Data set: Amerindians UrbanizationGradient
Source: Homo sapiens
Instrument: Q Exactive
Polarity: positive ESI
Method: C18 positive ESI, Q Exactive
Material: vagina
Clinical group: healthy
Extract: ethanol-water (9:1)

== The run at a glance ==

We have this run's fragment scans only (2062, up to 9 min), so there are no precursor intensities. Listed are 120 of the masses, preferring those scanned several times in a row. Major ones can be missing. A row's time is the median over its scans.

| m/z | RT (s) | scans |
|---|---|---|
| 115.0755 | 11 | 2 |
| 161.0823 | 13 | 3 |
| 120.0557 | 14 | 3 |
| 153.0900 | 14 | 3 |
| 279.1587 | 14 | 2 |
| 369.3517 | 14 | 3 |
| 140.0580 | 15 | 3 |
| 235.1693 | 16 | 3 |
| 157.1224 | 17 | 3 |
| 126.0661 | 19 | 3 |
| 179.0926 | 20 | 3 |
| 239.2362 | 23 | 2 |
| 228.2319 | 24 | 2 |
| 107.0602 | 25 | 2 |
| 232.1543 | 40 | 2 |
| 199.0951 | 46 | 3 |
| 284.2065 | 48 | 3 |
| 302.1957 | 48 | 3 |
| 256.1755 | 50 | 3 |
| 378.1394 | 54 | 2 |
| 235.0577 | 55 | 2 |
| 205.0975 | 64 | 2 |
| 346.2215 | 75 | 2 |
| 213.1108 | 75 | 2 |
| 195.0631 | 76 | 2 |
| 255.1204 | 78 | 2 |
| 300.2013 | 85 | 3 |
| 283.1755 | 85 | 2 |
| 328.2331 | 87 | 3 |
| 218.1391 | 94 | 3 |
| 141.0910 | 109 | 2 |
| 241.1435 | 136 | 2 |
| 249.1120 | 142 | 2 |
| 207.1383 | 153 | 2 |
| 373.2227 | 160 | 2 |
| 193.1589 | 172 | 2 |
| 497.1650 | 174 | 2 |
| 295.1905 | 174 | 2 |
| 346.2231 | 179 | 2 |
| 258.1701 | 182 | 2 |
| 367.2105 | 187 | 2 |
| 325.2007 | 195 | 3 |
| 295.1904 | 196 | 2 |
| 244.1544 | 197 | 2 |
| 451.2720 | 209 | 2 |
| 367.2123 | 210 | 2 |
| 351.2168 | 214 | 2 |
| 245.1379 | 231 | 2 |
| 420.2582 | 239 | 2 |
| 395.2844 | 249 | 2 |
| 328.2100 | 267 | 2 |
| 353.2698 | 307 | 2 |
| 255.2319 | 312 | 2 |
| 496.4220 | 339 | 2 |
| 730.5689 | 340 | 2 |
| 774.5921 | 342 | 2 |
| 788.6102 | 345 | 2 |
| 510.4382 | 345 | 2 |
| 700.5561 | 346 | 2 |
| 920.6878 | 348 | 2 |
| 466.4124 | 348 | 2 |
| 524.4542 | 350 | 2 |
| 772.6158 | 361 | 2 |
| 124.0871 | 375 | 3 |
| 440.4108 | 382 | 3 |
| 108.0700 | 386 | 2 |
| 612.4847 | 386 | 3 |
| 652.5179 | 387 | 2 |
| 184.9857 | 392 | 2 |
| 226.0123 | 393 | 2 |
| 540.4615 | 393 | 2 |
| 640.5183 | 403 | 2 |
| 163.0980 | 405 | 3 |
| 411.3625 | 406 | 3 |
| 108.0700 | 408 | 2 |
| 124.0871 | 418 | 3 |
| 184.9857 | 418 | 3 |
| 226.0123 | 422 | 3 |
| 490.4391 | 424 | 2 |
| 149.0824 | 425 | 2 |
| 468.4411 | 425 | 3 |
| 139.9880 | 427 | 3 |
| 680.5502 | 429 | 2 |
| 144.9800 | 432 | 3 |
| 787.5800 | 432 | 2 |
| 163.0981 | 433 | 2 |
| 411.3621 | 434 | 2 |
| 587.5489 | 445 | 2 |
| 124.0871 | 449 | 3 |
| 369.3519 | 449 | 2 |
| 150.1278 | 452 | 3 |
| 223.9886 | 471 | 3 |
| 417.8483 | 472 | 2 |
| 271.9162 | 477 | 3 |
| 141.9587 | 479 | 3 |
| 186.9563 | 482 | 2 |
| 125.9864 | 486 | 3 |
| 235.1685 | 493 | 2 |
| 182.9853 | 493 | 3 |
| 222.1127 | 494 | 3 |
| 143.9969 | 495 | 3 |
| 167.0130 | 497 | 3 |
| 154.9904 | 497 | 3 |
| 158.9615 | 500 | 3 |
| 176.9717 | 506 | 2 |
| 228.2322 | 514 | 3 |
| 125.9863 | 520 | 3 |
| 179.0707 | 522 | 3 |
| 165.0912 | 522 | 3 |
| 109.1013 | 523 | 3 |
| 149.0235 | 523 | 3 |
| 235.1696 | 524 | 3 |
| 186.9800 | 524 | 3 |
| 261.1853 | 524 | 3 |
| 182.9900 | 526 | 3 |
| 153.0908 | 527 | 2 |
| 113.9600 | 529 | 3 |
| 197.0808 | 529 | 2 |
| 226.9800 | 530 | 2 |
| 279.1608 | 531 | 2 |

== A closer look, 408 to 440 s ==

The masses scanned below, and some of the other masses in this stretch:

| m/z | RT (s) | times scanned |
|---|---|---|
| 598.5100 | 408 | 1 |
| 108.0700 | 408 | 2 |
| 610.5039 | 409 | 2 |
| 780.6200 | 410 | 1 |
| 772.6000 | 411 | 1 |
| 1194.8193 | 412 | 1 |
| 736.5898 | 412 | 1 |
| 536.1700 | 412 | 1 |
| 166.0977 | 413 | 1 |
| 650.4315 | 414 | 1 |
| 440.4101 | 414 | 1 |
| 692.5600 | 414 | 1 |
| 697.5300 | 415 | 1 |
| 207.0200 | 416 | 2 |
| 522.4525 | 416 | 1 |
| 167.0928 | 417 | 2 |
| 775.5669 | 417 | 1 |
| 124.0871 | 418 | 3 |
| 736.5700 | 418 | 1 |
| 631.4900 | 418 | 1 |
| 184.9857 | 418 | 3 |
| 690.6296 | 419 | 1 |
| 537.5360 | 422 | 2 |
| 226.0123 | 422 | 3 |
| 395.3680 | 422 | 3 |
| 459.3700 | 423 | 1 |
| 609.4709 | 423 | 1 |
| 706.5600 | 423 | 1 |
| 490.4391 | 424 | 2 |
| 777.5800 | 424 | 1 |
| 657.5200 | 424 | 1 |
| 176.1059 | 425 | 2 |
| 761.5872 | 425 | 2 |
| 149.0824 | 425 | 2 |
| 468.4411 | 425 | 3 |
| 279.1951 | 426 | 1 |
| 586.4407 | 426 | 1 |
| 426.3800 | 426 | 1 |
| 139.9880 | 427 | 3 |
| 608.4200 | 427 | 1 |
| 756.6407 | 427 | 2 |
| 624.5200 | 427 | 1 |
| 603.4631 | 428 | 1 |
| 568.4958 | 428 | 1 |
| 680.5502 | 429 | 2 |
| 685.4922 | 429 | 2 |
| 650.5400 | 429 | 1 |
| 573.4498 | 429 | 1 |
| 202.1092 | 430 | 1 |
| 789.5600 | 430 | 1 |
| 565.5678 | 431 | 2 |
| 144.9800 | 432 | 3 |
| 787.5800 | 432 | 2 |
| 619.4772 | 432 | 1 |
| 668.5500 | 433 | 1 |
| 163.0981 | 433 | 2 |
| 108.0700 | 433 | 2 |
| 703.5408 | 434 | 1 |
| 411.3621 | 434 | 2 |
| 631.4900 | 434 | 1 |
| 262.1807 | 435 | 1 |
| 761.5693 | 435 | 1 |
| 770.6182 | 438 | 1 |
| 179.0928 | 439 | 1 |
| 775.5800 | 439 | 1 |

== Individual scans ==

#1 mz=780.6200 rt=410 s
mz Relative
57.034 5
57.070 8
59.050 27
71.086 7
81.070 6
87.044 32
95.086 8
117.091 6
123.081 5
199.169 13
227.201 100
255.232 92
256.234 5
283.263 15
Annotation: Ion C42H86NO11+, likely [M+NH4]+ of C42H82O11; structure open. Class: Glycerolipids.
Peak formulas, by exact mass: 57.034 C3H5O+; 57.070 C4H9+; 59.050 C3H7O+; 71.086 C5H11+; 81.070 C6H9+; 87.044 C4H7O2+; 95.086 C7H11+; 117.091 C6H13O2+; 123.081 C8H11O+; 199.169 C12H23O2+; 227.201 C14H27O2+; 255.232 C16H31O2+; 283.263 C18H35O2+
Structure candidates for C42H82O11 [M+NH4]+, most likely first: CCCCCCCCCCCCCC(=O)OCCOCCOCCOCCOCCOCCOCCOCCOC(=O)CCCCCCCCCCC (in silico), p=21%; other, p=79%

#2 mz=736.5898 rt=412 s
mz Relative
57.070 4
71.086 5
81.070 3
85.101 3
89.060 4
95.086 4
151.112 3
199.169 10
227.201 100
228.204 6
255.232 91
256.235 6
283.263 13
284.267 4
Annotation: Ion C40H82NO10+, likely [M+NH4]+ of C40H78O10; structure open. Class: Glycerolipids.
Peak formulas, by exact mass: 71.086 C5H11+; 95.086 C7H11+; 199.169 C12H23O2+; 227.201 C14H27O2+; 255.232 C16H31O2+; 283.263 C18H35O2+
Structure candidates for C40H78O10 [M+NH4]+, most likely first: CCCCCCCCCCCCCC(=O)OCCOCCOCCOCCOCCOCCOCCOC(=O)CCCCCCCCCCC (in silico), p=19%; other, p=81%

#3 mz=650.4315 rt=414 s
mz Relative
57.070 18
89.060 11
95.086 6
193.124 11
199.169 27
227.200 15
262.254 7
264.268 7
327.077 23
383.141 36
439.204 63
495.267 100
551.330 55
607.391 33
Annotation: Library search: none. No confident formula. Fragments with one fitting formula: 95.086 C7H11+, 89.060 C4H9O2+, 57.070 C4H9+.

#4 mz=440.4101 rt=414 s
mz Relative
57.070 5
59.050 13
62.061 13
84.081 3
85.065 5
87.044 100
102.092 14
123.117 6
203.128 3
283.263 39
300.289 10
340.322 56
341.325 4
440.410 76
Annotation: Ion C27H54NO3+, likely [M+H]+ of C27H53NO3; structure open.
Peak formulas, by exact mass: 57.070 C4H9+; 59.050 C3H7O+; 62.061 C2H8NO+; 85.065 C5H9O+; 87.044 C4H7O2+; 102.092 C5H12NO+; 123.117 C9H15+; 283.263 C18H35O2+; 300.289 C18H38NO2+; 340.322 C21H42NO2+; 440.410 precursor
Structure candidates for C27H53NO3 [M+H]+, most likely first: CCCCCCCCCCCCCCCC(=O)OCCN1C(C)(C)CC(O)CC1(C)C (in silico), p=13%; other, p=87%

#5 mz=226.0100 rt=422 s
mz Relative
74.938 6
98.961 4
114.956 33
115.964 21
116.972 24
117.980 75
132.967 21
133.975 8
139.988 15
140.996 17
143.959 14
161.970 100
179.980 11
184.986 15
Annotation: Likely inorganic or metal-containing ion.

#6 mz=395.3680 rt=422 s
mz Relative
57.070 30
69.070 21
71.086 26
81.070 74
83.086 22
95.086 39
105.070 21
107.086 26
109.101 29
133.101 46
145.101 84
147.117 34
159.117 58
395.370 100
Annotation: Ion C29H47+, likely [M+H-2H2O]+ of C29H50O2; structure open. Class: Steroids and steroid derivatives.
Peak formulas, by exact mass: 57.070 C4H9+; 69.070 C5H9+; 71.086 C5H11+; 81.070 C6H9+; 83.086 C6H11+; 95.086 C7H11+; 105.070 C8H9+; 107.086 C8H11+; 109.101 C8H13+; 133.101 C10H13+; 145.101 C11H13+; 147.117 C11H15+; 159.117 C12H15+; 395.370 precursor

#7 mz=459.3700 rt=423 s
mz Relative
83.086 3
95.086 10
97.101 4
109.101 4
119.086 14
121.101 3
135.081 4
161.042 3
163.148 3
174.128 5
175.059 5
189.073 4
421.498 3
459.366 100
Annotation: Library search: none. No confident formula. Fragments with one fitting formula: 174.128 C12H16N+, 163.148 C12H19+, 135.081 C9H11O+, 119.086 C9H11+, 109.101 C8H13+, 97.101 C7H13+, 95.086 C7H11+, 83.086 C6H11+.

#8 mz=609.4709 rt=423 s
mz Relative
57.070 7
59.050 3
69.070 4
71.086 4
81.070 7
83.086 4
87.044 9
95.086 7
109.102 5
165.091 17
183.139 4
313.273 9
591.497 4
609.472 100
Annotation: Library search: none. Candidate ion formulas, none certain: C36H65O7+, score 0.42. Fragments with one fitting formula: 109.102 C8H13+, 95.086 C7H11+, 87.044 C4H7O2+, 83.086 C6H11+, 81.070 C6H9+, 71.086 C5H11+, 69.070 C5H9+, 59.050 C3H7O+, 57.070 C4H9+.

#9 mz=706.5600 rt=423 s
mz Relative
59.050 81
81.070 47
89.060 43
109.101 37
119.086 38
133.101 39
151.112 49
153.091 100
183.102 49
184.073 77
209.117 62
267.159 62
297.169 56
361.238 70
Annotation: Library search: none. No confident formula. Fragments with one fitting formula: 133.101 C10H13+, 119.086 C9H11+, 109.101 C8H13+, 89.060 C4H9O2+, 81.070 C6H9+, 59.050 C3H7O+. Possible markers: 89.060 (polyethylene glycol unit).

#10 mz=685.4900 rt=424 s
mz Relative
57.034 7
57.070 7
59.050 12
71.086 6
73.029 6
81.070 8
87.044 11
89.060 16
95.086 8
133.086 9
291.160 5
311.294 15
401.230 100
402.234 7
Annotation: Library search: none. No confident formula. Fragments with one fitting formula: 95.086 C7H11+, 89.060 C4H9O2+, 87.044 C4H7O2+, 81.070 C6H9+, 73.029 C3H5O2+, 71.086 C5H11+, 59.050 C3H7O+, 57.070 C4H9+, 57.034 C3H5O+. Possible markers: 89.060 (polyethylene glycol unit).

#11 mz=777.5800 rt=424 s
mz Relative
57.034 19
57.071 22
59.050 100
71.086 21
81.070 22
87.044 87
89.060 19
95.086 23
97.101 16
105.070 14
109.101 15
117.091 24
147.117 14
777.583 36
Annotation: Tentative composition C44H83NaO7P+. Another ion of the same compound would help confirm this.
Peak formulas, by exact mass: 57.034 C3H5O+; 57.071 C4H9+; 59.050 C3H7O+; 71.086 C5H11+; 81.070 C6H9+; 87.044 C4H7O2+; 95.086 C7H11+; 97.101 C7H13+; 105.070 C8H9+; 109.101 C8H13+; 117.091 C6H13O2+; 147.117 C11H15+; 777.583 precursor

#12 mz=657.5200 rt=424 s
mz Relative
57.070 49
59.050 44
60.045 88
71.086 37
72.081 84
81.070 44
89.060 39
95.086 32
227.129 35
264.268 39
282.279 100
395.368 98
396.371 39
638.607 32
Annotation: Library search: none. No confident formula. Fragments with one fitting formula: 95.086 C7H11+, 89.060 C4H9O2+, 81.070 C6H9+, 72.081 C4H10N+, 71.086 C5H11+, 60.045 C2H6NO+, 59.050 C3H7O+, 57.070 C4H9+. Possible markers: 89.060 (polyethylene glycol unit).

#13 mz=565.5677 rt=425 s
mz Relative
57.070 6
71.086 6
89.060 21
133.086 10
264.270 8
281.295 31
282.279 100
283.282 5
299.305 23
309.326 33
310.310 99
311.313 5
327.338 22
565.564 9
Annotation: [M+H]+ of C36H72N2O2; probably N-[2-(hexadecanoylamino)ethyl]octadecanamide, CCCCCCCCCCCCCCCCCC(=O)NCCNC(=O)CCCCCCCCCCCCCCC or a near isomer.
Peak formulas, by exact mass: 57.070 C4H9+; 71.086 C5H11+; 264.270 C18H34N+; 281.295 C18H37N2+; 282.279 C18H36NO+; 299.305 C18H39N2O+; 309.326 C20H41N2+; 310.310 C20H40NO+; 327.338 C20H43N2O+; 565.564 precursor

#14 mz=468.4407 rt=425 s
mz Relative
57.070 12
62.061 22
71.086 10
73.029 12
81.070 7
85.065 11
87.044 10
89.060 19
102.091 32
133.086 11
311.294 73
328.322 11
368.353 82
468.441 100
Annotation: Ion C29H58NO3+, likely [M+H]+ of C29H57NO3; structure open.
Peak formulas, by exact mass: 57.070 C4H9+; 62.061 C2H8NO+; 71.086 C5H11+; 73.029 C3H5O2+; 81.070 C6H9+; 85.065 C5H9O+; 87.044 C4H7O2+; 102.091 C5H12NO+; 311.294 C20H39O2+; 328.322 C20H42NO2+; 368.353 C23H46NO2+; 468.441 precursor
Structure candidates for C29H57NO3 [M+H]+, most likely first: CCCCCCCCCCCCCCCCCC(=O)OCCN1C(C)(C)CC(O)CC1(C)C, p=30%; other, p=70%

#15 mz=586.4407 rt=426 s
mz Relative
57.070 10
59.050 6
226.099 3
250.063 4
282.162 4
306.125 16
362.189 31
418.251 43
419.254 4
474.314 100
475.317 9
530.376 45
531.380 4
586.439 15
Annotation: Ion C36H61NO3P+, likely [M+H]+ of C36H60NO3P; structure open. Class: Benzene and substituted derivatives.
Peak formulas, by exact mass: 57.070 C4H9+; 250.063 C12H13NO3P+; 306.125 C16H21NO3P+; 362.189 C20H29NO3P+; 418.251 C24H37NO3P+; 474.314 C28H45NO3P+; 530.376 C32H53NO3P+; 586.439 precursor
Structure candidates for C36H60NO3P [M+H]+, most likely first: CCCCN(CCCC)P(=O)(Oc1ccc(C(C)(C)C)cc1C(C)(C)C)Oc1ccc(C(C)(C)C)cc1C(C)(C)C (in silico), p=11%; CC(C)(C)c1cc(C(C)(C)C)c(OP(N)(=O)Oc2c(C(C)(C)C)cc(C(C)(C)C)cc2C(C)(C)C)c(C(C)(C)C)c1 (in silico), p=3%; other, p=86%

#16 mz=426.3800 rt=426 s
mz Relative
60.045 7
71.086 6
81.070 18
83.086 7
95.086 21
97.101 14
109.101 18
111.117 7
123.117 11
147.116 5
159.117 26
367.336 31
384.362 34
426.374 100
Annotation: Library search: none. No confident formula. Fragments with one fitting formula: 159.117 C12H15+, 147.116 C11H15+, 123.117 C9H15+, 111.117 C8H15+, 109.101 C8H13+, 97.101 C7H13+, 95.086 C7H11+, 83.086 C6H11+, 81.070 C6H9+, 71.086 C5H11+, 60.045 C2H6NO+.

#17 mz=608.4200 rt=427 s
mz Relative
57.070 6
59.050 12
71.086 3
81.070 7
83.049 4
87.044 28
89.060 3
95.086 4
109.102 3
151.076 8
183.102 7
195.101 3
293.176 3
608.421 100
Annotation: Tentative composition C36H60NNaO3P+. Another ion of the same compound would help confirm this.

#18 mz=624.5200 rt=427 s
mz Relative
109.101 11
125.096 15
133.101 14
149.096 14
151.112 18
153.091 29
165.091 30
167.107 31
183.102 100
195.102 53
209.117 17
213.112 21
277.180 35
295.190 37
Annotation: Tentative composition C37H70NO6+.
Peak formulas, by exact mass: 109.101 C8H13+; 125.096 C8H13O+; 133.101 C10H13+; 149.096 C10H13O+; 151.112 C10H15O+; 153.091 C9H13O2+; 165.091 C10H13O2+; 167.107 C10H15O2+; 183.102 C10H15O3+; 195.102 C11H15O3+; 209.117 C12H17O3+; 213.112 C11H17O4+; 277.180 C17H25O3+; 295.190 C17H27O4+

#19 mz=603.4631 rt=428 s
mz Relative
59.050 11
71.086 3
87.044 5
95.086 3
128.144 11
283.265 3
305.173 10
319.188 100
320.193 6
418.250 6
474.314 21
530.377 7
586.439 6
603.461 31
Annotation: Ion C35H64NaO6+, likely [M+Na]+ of C35H64O6; structure open.
Peak formulas, by exact mass: 59.050 C3H7O+; 87.044 C4H7O2+; 305.173 C16H26NaO4+; 319.188 C17H28NaO4+; 603.461 precursor

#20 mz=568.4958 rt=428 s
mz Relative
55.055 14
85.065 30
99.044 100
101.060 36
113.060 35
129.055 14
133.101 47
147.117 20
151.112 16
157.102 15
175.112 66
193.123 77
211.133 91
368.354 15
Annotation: Ion C34H66NO5+, likely [M+H]+ of C34H65NO5; structure open. A better scan would help confirm this.
Peak formulas, by exact mass: 55.055 C4H7+; 85.065 C5H9O+; 99.044 C5H7O2+; 101.060 C5H9O2+; 113.060 C6H9O2+; 129.055 C6H9O3+; 133.101 C10H13+; 147.117 C11H15+; 151.112 C10H15O+; 157.102 C12H13+; 175.112 C12H15O+; 193.123 C12H17O2+; 211.133 C12H19O3+; 368.354 C23H46NO2+
Structure candidates for C34H65NO5 [M+H]+, most likely first: CC(C)CCCCCCCCCCCC(=O)OC(CCCCCCCCCCCC(C)C)CC(=O)NCC(=O)O, p=35%; other, p=65%

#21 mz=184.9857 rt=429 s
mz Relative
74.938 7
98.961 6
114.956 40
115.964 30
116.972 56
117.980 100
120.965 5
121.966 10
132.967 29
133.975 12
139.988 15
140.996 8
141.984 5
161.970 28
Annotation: Likely inorganic or metal-containing ion.

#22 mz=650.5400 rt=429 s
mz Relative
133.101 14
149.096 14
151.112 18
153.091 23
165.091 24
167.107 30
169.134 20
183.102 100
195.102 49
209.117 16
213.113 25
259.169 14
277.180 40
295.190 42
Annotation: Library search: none. No confident formula. Fragments with one fitting formula: 169.134 C9H17N2O+, 151.112 C10H15O+, 133.101 C10H13+.

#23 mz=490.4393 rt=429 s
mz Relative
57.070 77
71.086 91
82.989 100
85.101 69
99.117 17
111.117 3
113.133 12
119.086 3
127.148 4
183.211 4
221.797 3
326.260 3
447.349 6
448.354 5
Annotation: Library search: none. No confident formula. Fragments with one fitting formula: 113.133 C8H17+, 99.117 C7H15+, 85.101 C6H13+, 71.086 C5H11+, 57.070 C4H9+.

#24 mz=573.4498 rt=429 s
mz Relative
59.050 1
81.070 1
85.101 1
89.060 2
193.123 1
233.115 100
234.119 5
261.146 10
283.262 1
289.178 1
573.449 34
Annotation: Tentative composition C34H62NaO5+. Another ion of the same compound would help confirm this.
Peak formulas, by exact mass: 233.115 C12H18NaO3+; 261.146 C14H22NaO3+; 573.449 precursor

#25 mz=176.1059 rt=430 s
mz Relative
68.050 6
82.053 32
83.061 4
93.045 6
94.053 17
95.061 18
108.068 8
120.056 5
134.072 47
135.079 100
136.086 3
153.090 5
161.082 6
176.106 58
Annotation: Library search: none. No confident formula. Fragments with one fitting formula: 68.050 C4H6N+.

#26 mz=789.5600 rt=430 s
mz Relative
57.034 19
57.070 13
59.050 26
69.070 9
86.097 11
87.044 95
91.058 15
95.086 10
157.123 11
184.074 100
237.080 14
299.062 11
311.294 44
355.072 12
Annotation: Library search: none. No confident formula. Fragments with one fitting formula: 157.123 C9H17O2+, 95.086 C7H11+, 87.044 C4H7O2+, 86.097 C5H12N+, 69.070 C5H9+, 59.050 C3H7O+, 57.070 C4H9+, 57.034 C3H5O+.

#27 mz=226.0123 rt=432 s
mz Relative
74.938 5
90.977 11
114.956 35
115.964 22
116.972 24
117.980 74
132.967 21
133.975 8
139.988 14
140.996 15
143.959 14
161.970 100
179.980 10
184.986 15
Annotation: Likely inorganic or metal-containing ion.

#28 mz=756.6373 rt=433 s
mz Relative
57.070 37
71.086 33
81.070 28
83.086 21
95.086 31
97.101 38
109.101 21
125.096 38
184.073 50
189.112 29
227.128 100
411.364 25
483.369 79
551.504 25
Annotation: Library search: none. No confident formula. Fragments with one fitting formula: 109.101 C8H13+, 97.101 C7H13+, 95.086 C7H11+, 83.086 C6H11+, 81.070 C6H9+, 71.086 C5H11+, 57.070 C4H9+.

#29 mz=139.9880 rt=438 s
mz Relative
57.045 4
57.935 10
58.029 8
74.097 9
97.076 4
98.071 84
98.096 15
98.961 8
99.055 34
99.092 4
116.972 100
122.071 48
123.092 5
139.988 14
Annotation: Likely inorganic or metal-containing ion. A better scan would help confirm this.

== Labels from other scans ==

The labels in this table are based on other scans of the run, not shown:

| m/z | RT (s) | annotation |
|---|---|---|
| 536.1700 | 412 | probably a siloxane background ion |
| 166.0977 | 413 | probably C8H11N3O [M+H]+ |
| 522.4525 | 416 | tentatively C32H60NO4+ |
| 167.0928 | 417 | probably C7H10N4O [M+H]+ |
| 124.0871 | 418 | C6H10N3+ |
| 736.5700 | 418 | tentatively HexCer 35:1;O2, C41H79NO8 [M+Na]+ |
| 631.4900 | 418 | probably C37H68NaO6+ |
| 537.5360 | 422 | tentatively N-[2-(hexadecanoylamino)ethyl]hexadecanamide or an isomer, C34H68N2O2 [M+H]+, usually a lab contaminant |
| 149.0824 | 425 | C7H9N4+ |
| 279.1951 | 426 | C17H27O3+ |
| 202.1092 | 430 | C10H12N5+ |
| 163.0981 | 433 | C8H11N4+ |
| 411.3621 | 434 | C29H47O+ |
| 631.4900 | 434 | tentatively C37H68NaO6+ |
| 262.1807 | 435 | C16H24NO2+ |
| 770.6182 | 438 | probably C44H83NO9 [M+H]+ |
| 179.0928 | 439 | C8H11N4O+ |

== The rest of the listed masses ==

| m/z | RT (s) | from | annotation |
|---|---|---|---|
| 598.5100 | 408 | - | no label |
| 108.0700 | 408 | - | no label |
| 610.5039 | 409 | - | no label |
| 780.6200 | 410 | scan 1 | probably C42H82O11 [M+NH4]+ |
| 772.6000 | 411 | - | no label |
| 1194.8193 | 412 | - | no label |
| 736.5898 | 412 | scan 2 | probably C40H78O10 [M+NH4]+ |
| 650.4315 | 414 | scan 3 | no label |
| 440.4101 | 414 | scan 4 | probably C27H53NO3 [M+H]+ |
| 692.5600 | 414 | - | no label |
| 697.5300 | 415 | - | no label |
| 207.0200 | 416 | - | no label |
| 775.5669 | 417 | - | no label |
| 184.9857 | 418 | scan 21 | probably an inorganic or metal-containing ion |
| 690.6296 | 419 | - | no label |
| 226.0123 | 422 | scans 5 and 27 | probably an inorganic or metal-containing ion |
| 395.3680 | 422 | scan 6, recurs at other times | probably C29H50O2 [M+H-2H2O]+ (perhaps background, or a peak's tail) |
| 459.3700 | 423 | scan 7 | no label |
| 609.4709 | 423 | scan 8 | no label |
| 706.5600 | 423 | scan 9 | no label |
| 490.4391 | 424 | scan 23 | no label |
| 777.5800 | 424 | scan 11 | tentatively C44H83NaO7P+ |
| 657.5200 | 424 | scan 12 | no label |
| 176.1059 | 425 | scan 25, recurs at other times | no label (perhaps background, or a peak's tail) |
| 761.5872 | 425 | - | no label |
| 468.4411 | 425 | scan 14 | probably C29H57NO3 [M+H]+ |
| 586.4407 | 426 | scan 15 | probably C36H60NO3P [M+H]+ |
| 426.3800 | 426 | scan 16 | no label |
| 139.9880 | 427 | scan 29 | probably an inorganic or metal-containing ion |
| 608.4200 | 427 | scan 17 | tentatively C36H60NNaO3P+ |
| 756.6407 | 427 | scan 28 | no label |
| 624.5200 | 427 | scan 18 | tentatively C37H70NO6+ |
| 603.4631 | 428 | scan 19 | probably C35H64O6 [M+Na]+ |
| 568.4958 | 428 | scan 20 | probably C34H65NO5 [M+H]+ |
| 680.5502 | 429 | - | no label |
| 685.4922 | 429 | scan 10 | no label |
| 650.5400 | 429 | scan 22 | no label |
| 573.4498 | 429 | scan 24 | tentatively C34H62NaO5+ |
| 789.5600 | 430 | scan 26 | no label |
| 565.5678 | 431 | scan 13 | likely N-[2-(hexadecanoylamino)ethyl]octadecanamide or an isomer, C36H72N2O2 [M+H]+, usually a lab contaminant |
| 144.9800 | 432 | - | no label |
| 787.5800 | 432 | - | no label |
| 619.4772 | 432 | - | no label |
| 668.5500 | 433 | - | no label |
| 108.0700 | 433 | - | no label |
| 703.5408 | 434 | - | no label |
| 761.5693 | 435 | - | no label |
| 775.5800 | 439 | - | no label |